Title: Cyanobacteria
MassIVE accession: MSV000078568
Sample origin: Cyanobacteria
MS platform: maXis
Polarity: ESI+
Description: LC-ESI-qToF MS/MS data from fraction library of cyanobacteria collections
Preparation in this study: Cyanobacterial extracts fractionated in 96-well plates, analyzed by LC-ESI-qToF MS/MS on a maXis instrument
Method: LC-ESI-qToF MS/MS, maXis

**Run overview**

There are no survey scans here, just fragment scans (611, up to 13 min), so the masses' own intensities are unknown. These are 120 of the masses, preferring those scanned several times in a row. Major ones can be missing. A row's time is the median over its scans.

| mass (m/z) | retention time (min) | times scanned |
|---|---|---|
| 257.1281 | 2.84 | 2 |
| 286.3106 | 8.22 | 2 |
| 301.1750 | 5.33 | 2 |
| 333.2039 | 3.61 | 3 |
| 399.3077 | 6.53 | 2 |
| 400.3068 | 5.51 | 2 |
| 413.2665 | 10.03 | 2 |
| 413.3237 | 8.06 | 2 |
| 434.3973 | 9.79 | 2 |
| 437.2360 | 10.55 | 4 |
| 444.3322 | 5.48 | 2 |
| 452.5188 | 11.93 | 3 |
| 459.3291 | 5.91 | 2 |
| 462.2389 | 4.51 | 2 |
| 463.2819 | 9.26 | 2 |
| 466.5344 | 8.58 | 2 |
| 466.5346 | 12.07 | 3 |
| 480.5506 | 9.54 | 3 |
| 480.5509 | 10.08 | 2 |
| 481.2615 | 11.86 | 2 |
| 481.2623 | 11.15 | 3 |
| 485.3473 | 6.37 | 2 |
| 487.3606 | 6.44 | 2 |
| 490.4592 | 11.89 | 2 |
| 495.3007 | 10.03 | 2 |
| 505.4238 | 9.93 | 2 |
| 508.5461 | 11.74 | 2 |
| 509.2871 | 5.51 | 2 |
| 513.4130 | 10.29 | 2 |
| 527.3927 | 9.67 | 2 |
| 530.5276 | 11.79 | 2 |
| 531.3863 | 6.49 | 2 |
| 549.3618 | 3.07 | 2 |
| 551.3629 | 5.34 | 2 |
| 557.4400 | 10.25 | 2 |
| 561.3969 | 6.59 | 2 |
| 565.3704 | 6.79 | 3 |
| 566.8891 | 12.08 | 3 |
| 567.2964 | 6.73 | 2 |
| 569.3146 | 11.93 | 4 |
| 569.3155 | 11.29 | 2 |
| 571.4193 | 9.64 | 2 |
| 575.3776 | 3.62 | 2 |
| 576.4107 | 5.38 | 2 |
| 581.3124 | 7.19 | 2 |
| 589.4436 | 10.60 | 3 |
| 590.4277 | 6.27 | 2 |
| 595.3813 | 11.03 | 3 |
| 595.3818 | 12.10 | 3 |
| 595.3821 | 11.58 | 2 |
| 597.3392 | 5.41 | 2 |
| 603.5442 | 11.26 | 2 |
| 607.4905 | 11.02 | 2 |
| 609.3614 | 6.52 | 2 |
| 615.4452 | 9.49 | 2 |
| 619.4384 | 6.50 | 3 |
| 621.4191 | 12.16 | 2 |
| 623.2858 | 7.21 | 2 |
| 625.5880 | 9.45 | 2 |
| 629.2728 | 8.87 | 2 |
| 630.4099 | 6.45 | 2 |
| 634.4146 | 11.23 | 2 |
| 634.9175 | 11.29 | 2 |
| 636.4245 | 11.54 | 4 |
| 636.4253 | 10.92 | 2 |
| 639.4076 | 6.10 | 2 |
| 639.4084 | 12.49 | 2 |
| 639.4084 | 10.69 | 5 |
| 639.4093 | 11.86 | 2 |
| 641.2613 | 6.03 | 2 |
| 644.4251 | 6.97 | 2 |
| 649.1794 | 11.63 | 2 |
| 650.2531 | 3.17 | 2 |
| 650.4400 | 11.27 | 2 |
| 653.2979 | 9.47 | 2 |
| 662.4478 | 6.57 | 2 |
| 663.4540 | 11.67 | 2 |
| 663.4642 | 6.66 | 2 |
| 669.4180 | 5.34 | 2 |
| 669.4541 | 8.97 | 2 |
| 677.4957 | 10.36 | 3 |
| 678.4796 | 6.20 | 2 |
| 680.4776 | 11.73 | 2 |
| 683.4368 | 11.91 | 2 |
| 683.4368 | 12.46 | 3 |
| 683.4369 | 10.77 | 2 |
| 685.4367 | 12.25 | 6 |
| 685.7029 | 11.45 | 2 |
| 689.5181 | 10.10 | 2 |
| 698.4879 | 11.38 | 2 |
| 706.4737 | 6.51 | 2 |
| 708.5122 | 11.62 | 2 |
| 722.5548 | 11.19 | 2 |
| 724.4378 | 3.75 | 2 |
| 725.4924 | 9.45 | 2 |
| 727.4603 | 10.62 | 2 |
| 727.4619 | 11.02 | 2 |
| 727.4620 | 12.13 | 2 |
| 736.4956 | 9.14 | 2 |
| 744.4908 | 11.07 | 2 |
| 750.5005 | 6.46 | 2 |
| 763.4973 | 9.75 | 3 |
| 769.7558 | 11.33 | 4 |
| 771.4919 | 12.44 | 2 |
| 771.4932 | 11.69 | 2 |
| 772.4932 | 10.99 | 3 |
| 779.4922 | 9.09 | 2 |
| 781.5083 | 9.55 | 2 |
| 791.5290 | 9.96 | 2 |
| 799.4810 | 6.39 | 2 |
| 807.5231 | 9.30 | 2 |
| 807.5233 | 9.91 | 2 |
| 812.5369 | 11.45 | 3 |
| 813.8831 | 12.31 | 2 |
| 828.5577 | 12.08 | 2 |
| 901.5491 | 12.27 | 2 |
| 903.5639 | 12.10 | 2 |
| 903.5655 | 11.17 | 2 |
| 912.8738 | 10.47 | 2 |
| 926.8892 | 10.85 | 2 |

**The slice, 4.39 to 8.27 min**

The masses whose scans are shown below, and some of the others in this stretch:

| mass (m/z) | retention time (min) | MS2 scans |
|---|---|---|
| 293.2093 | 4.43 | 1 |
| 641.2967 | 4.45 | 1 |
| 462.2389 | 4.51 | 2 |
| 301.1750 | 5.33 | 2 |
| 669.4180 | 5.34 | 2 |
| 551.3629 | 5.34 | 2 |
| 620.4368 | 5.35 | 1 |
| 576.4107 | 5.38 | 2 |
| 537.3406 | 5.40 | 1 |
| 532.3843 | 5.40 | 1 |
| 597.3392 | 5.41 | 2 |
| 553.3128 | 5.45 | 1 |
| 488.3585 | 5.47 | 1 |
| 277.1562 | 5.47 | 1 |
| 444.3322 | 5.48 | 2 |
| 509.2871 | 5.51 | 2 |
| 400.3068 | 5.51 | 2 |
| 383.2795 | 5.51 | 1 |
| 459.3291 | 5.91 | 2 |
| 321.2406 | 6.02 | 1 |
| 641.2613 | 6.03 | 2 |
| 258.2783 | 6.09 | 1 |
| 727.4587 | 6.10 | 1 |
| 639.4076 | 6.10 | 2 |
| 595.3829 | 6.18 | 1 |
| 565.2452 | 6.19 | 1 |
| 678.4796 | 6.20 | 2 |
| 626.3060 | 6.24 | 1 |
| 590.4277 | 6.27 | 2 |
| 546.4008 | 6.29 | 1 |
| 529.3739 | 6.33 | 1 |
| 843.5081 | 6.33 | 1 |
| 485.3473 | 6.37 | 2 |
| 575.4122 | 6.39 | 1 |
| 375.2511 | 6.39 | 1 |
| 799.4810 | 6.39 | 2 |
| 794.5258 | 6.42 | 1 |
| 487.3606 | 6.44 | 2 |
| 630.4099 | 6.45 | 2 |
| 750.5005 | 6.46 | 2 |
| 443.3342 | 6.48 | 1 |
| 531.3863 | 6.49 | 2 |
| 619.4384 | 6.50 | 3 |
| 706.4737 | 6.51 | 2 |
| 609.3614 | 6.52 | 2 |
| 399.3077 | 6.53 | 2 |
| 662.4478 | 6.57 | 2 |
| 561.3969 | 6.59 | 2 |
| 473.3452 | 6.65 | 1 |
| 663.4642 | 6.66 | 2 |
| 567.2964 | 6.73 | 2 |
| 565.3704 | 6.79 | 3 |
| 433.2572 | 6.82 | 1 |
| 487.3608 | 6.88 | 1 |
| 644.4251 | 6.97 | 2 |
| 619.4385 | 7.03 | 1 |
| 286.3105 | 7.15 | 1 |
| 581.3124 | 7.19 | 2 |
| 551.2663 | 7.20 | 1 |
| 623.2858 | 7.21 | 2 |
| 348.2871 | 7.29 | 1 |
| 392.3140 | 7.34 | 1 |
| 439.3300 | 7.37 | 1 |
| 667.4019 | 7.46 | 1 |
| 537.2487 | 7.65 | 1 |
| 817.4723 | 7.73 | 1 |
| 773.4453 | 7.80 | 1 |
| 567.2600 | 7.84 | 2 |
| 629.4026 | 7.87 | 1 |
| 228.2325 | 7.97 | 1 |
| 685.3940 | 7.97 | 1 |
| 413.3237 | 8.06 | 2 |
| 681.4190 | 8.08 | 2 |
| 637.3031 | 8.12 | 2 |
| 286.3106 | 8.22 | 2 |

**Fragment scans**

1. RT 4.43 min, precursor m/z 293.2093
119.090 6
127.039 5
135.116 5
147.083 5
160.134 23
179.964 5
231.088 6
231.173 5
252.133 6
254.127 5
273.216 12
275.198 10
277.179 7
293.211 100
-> Best ion formula, uncertain: C16H30NaO3+. Another ion of the same compound would help confirm this.

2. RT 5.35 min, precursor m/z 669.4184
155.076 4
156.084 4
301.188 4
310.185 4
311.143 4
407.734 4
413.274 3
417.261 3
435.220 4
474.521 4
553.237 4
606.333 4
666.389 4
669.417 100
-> Best ion formula, uncertain: C34H62NaO11+. Another ion of the same compound would help confirm this.

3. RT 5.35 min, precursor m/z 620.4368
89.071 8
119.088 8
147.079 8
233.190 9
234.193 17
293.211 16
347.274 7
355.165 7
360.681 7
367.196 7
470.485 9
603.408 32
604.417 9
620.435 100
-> The ion is C32H62NO10+. Likely class: Benzene and substituted derivatives. This scan alone may not settle the call.

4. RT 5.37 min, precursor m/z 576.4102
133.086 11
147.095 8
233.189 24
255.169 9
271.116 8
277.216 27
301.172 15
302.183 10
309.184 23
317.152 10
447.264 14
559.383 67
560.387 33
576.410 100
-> Tentatively Anapoe-X-114, CC(C)(C)CC(C)(C)c1ccc(OCCOCCOCCOCCOCCOCCOCCOCCO)cc1 (C30H54O9, [M+NH4]+). Likely class: Benzene and substituted derivatives. This scan alone may not settle the call.
Ranked candidates for C30H54O9 [M+NH4]+: Anapoe-X-114, CC(C)(C)CC(C)(C)c1ccc(OCCOCCOCCOCCOCCOCCOCCOCCO)cc1: 67%; CCCCCCCCc1ccc(OCCOCCOCCOCCOCCOCCOCCOCCO)cc1: 3%; something else: 30%

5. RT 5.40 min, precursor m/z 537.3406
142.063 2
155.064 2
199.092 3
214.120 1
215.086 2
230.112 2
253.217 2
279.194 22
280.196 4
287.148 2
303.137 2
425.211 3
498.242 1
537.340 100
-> Likely formula C28H50O8 ([M+Na]+, ion C28H50NaO8+).
Ranked candidates for C28H50O8 [M+Na]+: CC(C)(C)CC(C)(C)c1ccc(OCCOCCOCCOCCOCCOCCOCCO)cc1: 38%; something else: 62%

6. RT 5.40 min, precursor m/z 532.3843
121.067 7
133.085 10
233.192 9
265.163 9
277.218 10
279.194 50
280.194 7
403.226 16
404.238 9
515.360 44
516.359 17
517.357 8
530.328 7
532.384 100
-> Appears at about the same time as scan 5, and together they fit one molecule, C28H50O8, as [M+Na]+ there and [M+NH4]+ here. Tentatively CC(C)(C)CC(C)(C)c1ccc(OCCOCCOCCOCCOCCOCCOCCO)cc1 (C28H50O8, [M+NH4]+). Likely class: Benzene and substituted derivatives. This scan alone may not settle the call.
Ranked candidates for C28H50O8 [M+NH4]+: CC(C)(C)CC(C)(C)c1ccc(OCCOCCOCCOCCOCCOCCOCCO)cc1: 66%; CCCCCC(C)(C)c1ccc(OCCOCCOCCOCCOCCOCCOCCO)cc1: 3%; something else: 31%

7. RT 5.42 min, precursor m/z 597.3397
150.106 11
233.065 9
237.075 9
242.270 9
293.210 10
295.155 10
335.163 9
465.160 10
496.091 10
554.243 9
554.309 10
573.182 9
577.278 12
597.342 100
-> Appears at about the same time as scan 4, and the two masses fit one molecule, C30H54O9, as [M+NH4]+ there and [M+K]+ here. The ion is then C30H54KO9+.

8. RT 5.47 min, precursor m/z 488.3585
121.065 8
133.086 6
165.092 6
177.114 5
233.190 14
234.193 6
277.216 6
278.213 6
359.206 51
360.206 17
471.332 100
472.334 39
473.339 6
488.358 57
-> Likely CC(C)(C)CC(C)(C)c1ccc(OCCOCCOCCOCCOCCOCCO)cc1 (C26H46O7, [M+NH4]+). Likely class: Benzene and substituted derivatives.
Ranked candidates for C26H46O7 [M+NH4]+: CC(C)(C)CC(C)(C)c1ccc(OCCOCCOCCOCCOCCOCCO)cc1: 75%; something else: 25%

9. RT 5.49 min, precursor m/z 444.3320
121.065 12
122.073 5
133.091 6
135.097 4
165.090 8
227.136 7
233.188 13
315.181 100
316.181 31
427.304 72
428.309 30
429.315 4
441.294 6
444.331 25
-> Likely CC(C)(C)CC(C)(C)c1ccc(OCCOCCOCCOCCOCCO)cc1 (C24H42O6, [M+NH4]+). Likely class: Benzene and substituted derivatives.
Ranked candidates for C24H42O6 [M+NH4]+: CC(C)(C)CC(C)(C)c1ccc(OCCOCCOCCOCCOCCO)cc1: 72%; CCCCCC(C)(C)c1ccc(OCCOCCOCCOCCOCCO)cc1: 5%; something else: 23%

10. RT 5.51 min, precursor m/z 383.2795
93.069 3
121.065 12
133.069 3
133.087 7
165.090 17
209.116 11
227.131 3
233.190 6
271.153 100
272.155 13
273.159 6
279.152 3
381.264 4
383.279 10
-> Tentatively Triton X-45(n=4), CC(C)(C)CC(C)(C)c1ccc(OCCOCCOCCOCCO)cc1 (C22H38O5, [M+H]+). Likely class: Benzene and substituted derivatives.
Ranked candidates for C22H38O5 [M+H]+: Triton X-45(n=4), CC(C)(C)CC(C)(C)c1ccc(OCCOCCOCCOCCO)cc1: 66%; CCCCCC(C)(C)c1ccc(OCCOCCOCCOCCO)cc1: 4%; something else: 30%

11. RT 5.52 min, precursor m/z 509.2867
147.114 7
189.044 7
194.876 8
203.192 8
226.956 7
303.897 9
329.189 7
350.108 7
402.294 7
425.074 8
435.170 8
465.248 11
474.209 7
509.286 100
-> Comes out with scan 8, and the two masses fit one molecule, C26H46O7, as [M+NH4]+ there and [M+K]+ here. So this ion is probably C26H46KO7+.

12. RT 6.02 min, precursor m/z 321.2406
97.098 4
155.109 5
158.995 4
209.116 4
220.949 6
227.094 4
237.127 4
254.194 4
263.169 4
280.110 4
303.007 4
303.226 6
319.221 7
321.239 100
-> Best ion formula, uncertain: C20H33O3+. This scan alone may not settle the call.

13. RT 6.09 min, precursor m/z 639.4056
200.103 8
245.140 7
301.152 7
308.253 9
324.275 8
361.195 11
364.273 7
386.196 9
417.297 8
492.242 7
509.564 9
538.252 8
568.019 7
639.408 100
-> Best ion formula, uncertain: C33H60NaO10+. Another ion of the same compound would help confirm this.

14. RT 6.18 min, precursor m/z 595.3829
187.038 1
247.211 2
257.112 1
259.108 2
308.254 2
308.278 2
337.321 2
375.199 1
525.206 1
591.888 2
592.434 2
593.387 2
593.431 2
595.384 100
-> Best ion formula, uncertain: C31H56NaO9+. Another ion of the same compound would help confirm this.

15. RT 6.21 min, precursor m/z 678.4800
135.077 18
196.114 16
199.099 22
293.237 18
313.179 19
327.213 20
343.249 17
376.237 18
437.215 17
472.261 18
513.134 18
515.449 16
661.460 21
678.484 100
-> Best ion formula, uncertain: C35H68NO11+. This scan alone may not settle the call.

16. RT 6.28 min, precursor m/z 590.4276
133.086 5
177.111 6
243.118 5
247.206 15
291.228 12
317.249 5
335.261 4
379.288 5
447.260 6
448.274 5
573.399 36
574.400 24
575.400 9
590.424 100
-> Best ion formula, uncertain: C31H60NO9+.

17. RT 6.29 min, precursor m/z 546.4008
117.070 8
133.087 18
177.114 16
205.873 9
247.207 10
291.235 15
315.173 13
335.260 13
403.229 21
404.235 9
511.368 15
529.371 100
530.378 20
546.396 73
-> Likely formula C29H52O8 ([M+NH4]+, ion C29H56NO8+). This scan alone may not settle the call.
Ranked candidates for C29H52O8 [M+NH4]+: CCCCCCC(C)(C)c1ccc(OCCOCCOCCOCCOCCOCCOCCO)cc1: 17%; CCCCCCCCCc1ccc(OCCOCCOCCOCCOCCOCCOCCO)cc1: 10%; something else: 73%

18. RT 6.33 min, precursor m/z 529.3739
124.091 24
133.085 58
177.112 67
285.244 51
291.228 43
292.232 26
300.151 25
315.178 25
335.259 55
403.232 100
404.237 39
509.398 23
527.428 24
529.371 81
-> Comes out with scan 17, and the two masses fit one molecule, C29H52O8, as [M+NH4]+ there and [M+H]+ here. The ion is then C29H53O8+.
Ranked candidates for C29H52O8 [M+H]+: CCCCCCC(C)(C)c1ccc(OCCOCCOCCOCCOCCOCCOCCO)cc1: 8%; CCCCCCCCCc1ccc(OCCOCCOCCOCCOCCOCCOCCO)cc1: 6%; something else: 86%

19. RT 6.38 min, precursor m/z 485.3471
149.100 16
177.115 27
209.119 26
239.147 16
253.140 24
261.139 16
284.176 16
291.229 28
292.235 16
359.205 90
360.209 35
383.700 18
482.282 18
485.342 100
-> Best ion formula, uncertain: C27H49O7+. This scan alone may not settle the call. Much of the strong signal is not assigned to this ion.

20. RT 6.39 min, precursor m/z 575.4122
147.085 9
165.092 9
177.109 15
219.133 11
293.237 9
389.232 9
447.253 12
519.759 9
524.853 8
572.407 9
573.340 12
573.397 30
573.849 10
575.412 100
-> Best ion formula, uncertain: C29H60NaO9+. Another ion of the same compound would help confirm this.

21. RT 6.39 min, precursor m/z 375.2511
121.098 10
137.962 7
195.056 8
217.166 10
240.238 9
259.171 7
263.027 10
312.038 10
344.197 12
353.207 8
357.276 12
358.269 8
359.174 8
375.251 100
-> Best ion formula, uncertain: C21H36NaO4+. Another ion of the same compound would help confirm this.

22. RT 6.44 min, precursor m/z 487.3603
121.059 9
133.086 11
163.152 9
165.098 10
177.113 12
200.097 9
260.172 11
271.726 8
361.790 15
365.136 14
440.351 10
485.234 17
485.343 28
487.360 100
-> Best ion formula, uncertain: C25H52NaO7+. Another ion of the same compound would help confirm this.

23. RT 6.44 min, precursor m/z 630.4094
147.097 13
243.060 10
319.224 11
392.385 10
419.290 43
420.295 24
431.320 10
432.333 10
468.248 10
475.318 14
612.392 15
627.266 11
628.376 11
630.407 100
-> Best ion formula, uncertain: C33H57N3NaO7+.
Ranked candidates for C33H57N3O7 [M+Na]+: Malyngamide X, CCCCCCCC(CC=CCCC(=O)N(C)C(C)C(=O)NC(C)C(O)C(C)C(=O)N1C(=O)C=C(OC)C1C(C)C)OC: 29%; something else: 71%

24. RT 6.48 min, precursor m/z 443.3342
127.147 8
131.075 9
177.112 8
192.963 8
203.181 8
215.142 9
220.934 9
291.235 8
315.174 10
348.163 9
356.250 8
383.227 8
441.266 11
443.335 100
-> Best ion formula, uncertain: C23H48NaO6+. Another ion of the same compound would help confirm this.

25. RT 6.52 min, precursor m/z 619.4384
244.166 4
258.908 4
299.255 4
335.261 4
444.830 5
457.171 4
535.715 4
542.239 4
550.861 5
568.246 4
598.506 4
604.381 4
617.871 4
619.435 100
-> Best ion formula, uncertain: C31H64NaO10+. Another ion of the same compound would help confirm this.

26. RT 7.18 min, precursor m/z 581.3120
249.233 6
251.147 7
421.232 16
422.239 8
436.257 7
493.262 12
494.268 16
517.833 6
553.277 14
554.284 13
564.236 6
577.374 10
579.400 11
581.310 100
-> Likely formula C35H40N4O4 ([M+H]+, ion C35H41N4O4+). This scan alone may not settle the call.

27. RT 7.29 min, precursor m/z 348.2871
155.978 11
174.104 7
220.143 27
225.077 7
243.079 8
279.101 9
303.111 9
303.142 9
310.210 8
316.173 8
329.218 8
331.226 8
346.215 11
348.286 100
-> The ion is C20H39NNaO2+. Another ion of the same compound would help confirm this.

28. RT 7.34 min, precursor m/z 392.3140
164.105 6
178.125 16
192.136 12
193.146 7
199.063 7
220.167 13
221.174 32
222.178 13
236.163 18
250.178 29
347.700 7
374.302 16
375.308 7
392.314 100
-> Best ion formula, uncertain: C24H42NO3+. This scan alone may not settle the call.

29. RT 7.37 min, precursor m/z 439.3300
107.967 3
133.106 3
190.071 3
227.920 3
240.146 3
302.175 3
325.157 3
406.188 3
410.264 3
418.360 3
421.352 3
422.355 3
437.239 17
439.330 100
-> Best ion formula, uncertain: C26H44N2NaO2+. Another ion of the same compound would help confirm this.

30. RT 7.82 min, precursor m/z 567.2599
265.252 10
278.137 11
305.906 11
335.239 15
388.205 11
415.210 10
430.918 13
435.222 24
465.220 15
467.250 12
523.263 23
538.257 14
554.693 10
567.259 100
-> Best ion formula, uncertain: C33H35N4O5+. This scan alone may not settle the call.

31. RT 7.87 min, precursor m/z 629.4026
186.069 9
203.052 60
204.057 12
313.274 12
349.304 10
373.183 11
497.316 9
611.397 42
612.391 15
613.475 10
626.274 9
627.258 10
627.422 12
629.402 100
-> Best ion formula, uncertain: C35H58NaO8+.

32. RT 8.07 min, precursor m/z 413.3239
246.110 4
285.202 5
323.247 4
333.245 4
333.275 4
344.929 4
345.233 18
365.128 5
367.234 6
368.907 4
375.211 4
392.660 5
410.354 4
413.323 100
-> The ion is C22H46NaO5+. Another ion of the same compound would help confirm this.

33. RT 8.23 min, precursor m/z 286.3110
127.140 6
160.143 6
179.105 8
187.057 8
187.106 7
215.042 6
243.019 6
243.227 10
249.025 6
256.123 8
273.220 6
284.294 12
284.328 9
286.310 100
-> Best ion formula, uncertain: C18H40NO+. This scan alone may not settle the call.

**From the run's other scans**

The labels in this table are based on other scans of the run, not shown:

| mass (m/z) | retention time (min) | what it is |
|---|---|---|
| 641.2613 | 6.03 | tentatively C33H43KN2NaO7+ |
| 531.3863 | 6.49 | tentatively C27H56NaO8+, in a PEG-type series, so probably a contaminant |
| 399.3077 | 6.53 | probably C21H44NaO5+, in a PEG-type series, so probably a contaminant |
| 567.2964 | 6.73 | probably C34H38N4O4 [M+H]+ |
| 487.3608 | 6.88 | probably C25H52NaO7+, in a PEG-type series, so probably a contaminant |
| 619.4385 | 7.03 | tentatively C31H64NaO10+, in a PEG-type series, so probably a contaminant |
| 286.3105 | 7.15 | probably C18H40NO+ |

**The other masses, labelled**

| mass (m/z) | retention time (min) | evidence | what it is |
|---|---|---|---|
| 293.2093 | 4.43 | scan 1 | tentatively C16H30NaO3+ |
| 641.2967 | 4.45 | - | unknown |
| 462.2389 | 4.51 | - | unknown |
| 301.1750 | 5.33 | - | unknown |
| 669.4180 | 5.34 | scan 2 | tentatively C34H62NaO11+ |
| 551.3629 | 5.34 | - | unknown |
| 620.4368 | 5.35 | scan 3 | probably C32H62NO10+, in a PEG-type series, so probably a contaminant |
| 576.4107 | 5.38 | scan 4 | tentatively Anapoe-X-114, C30H54O9 [M+NH4]+, usually a lab contaminant |
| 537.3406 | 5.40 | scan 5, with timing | probably [M+Na]+ of the molecule that gives 532.3843 (C28H50O8), usually a lab contaminant |
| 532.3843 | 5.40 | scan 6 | tentatively CC(C)(C)CC(C)(C)c1ccc(OCCOCCOCCOCCOCCOCCOCCO)cc1, C28H50O8 [M+NH4]+, usually a lab contaminant |
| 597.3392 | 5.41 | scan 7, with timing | probably [M+K]+ of the molecule that gives 576.4107 (tentatively Anapoe-X-114), usually a lab contaminant |
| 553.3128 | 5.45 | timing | probably [M+K]+ of the molecule that gives 532.3843 (C28H50O8), usually a lab contaminant |
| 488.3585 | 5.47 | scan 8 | likely CC(C)(C)CC(C)(C)c1ccc(OCCOCCOCCOCCOCCOCCO)cc1, C26H46O7 [M+NH4]+, usually a lab contaminant |
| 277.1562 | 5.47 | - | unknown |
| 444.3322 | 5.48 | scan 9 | likely CC(C)(C)CC(C)(C)c1ccc(OCCOCCOCCOCCOCCO)cc1, C24H42O6 [M+NH4]+, usually a lab contaminant |
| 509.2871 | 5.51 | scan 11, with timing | probably [M+K]+ of the molecule that gives 488.3585 (C26H46O7), usually a lab contaminant |
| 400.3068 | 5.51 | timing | probably [M+NH4]+ of the molecule that gives 383.2795 (tentatively Triton X-45(n=4)), usually a lab contaminant |
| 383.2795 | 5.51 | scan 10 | tentatively Triton X-45(n=4), C22H38O5 [M+H]+, usually a lab contaminant |
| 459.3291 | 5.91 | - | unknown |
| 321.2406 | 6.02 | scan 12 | tentatively C20H33O3+ |
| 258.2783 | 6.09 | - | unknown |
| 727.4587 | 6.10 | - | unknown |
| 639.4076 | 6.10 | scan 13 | tentatively C33H60NaO10+ |
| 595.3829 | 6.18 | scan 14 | tentatively C31H56NaO9+ |
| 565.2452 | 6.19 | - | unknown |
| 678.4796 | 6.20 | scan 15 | tentatively C35H68NO11+ |
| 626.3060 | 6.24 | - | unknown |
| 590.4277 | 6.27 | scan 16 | tentatively C31H60NO9+ |
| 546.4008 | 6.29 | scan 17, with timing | probably [M+NH4]+ of the molecule that gives 529.3739 (C29H52O8) |
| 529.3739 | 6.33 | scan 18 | probably C29H52O8 [M+H]+ |
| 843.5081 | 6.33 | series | probably a PEG-type polymer or detergent, one of a series 44.026 Da apart in neutral mass |
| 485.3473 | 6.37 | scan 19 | tentatively C27H49O7+ (the spectrum may be mixed) |
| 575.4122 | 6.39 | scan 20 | tentatively C29H60NaO9+, in a PEG-type series, so probably a contaminant |
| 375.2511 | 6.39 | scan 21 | tentatively C21H36NaO4+ |
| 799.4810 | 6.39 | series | probably a PEG-type polymer or detergent, one of a series 44.026 Da apart in neutral mass |
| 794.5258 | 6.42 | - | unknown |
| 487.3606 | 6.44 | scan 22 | tentatively C25H52NaO7+, in a PEG-type series, so probably a contaminant |
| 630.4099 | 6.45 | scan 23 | tentatively C33H57N3NaO7+ |
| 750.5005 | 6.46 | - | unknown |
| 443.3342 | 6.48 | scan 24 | tentatively C23H48NaO6+, in a PEG-type series, so probably a contaminant |
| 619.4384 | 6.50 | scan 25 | tentatively C31H64NaO10+, in a PEG-type series, so probably a contaminant |
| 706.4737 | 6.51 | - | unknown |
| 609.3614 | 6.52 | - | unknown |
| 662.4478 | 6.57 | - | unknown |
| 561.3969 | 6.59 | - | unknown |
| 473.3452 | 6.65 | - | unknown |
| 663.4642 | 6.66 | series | probably a PEG-type polymer or detergent, one of a series 44.026 Da apart in neutral mass |
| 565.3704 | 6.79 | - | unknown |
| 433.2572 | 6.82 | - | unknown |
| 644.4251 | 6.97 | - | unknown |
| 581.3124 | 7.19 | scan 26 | probably C35H40N4O4 [M+H]+ |
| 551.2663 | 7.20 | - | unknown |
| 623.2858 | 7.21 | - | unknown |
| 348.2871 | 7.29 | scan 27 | probably C20H39NNaO2+ |
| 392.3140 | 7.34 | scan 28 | tentatively C24H42NO3+ |
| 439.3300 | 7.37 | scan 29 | tentatively C26H44N2NaO2+ |
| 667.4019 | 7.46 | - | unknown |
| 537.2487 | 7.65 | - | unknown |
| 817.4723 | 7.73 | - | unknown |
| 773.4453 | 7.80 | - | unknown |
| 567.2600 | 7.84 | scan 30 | tentatively C33H35N4O5+ |
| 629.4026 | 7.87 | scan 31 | tentatively C35H58NaO8+ |
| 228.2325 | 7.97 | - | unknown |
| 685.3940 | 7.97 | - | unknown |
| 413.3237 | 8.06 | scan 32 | probably C22H46NaO5+ |
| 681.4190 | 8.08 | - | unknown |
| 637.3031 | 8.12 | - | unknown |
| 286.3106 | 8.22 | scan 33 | tentatively C18H40NO+ |

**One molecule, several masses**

- At 5.38 min, 2 masses probably come from one molecule, tentatively Anapoe-X-114 (C30H54O9), usually a lab contaminant: 576.4107 [M+NH4]+ and 597.3392 [M+K]+.
- At 5.40 min, 3 masses probably come from one molecule, tentatively CC(C)(C)CC(C)(C)c1ccc(OCCOCCOCCOCCOCCOCCOCCO)cc1 (C28H50O8), usually a lab contaminant: 532.3843 [M+NH4]+, 537.3406 [M+Na]+ and 553.3128 [M+K]+.
- At 5.47 min, 2 masses probably come from one molecule, likely CC(C)(C)CC(C)(C)c1ccc(OCCOCCOCCOCCOCCOCCO)cc1 (C26H46O7), usually a lab contaminant: 488.3585 [M+NH4]+ and 509.2871 [M+K]+.
- At 5.51 min, 2 masses probably come from one molecule, tentatively Triton X-45(n=4) (C22H38O5), usually a lab contaminant: 383.2795 [M+H]+ and 400.3068 [M+NH4]+.
- At 6.33 min, 2 masses probably come from one molecule, C29H52O8: 529.3739 [M+H]+ and 546.4008 [M+NH4]+.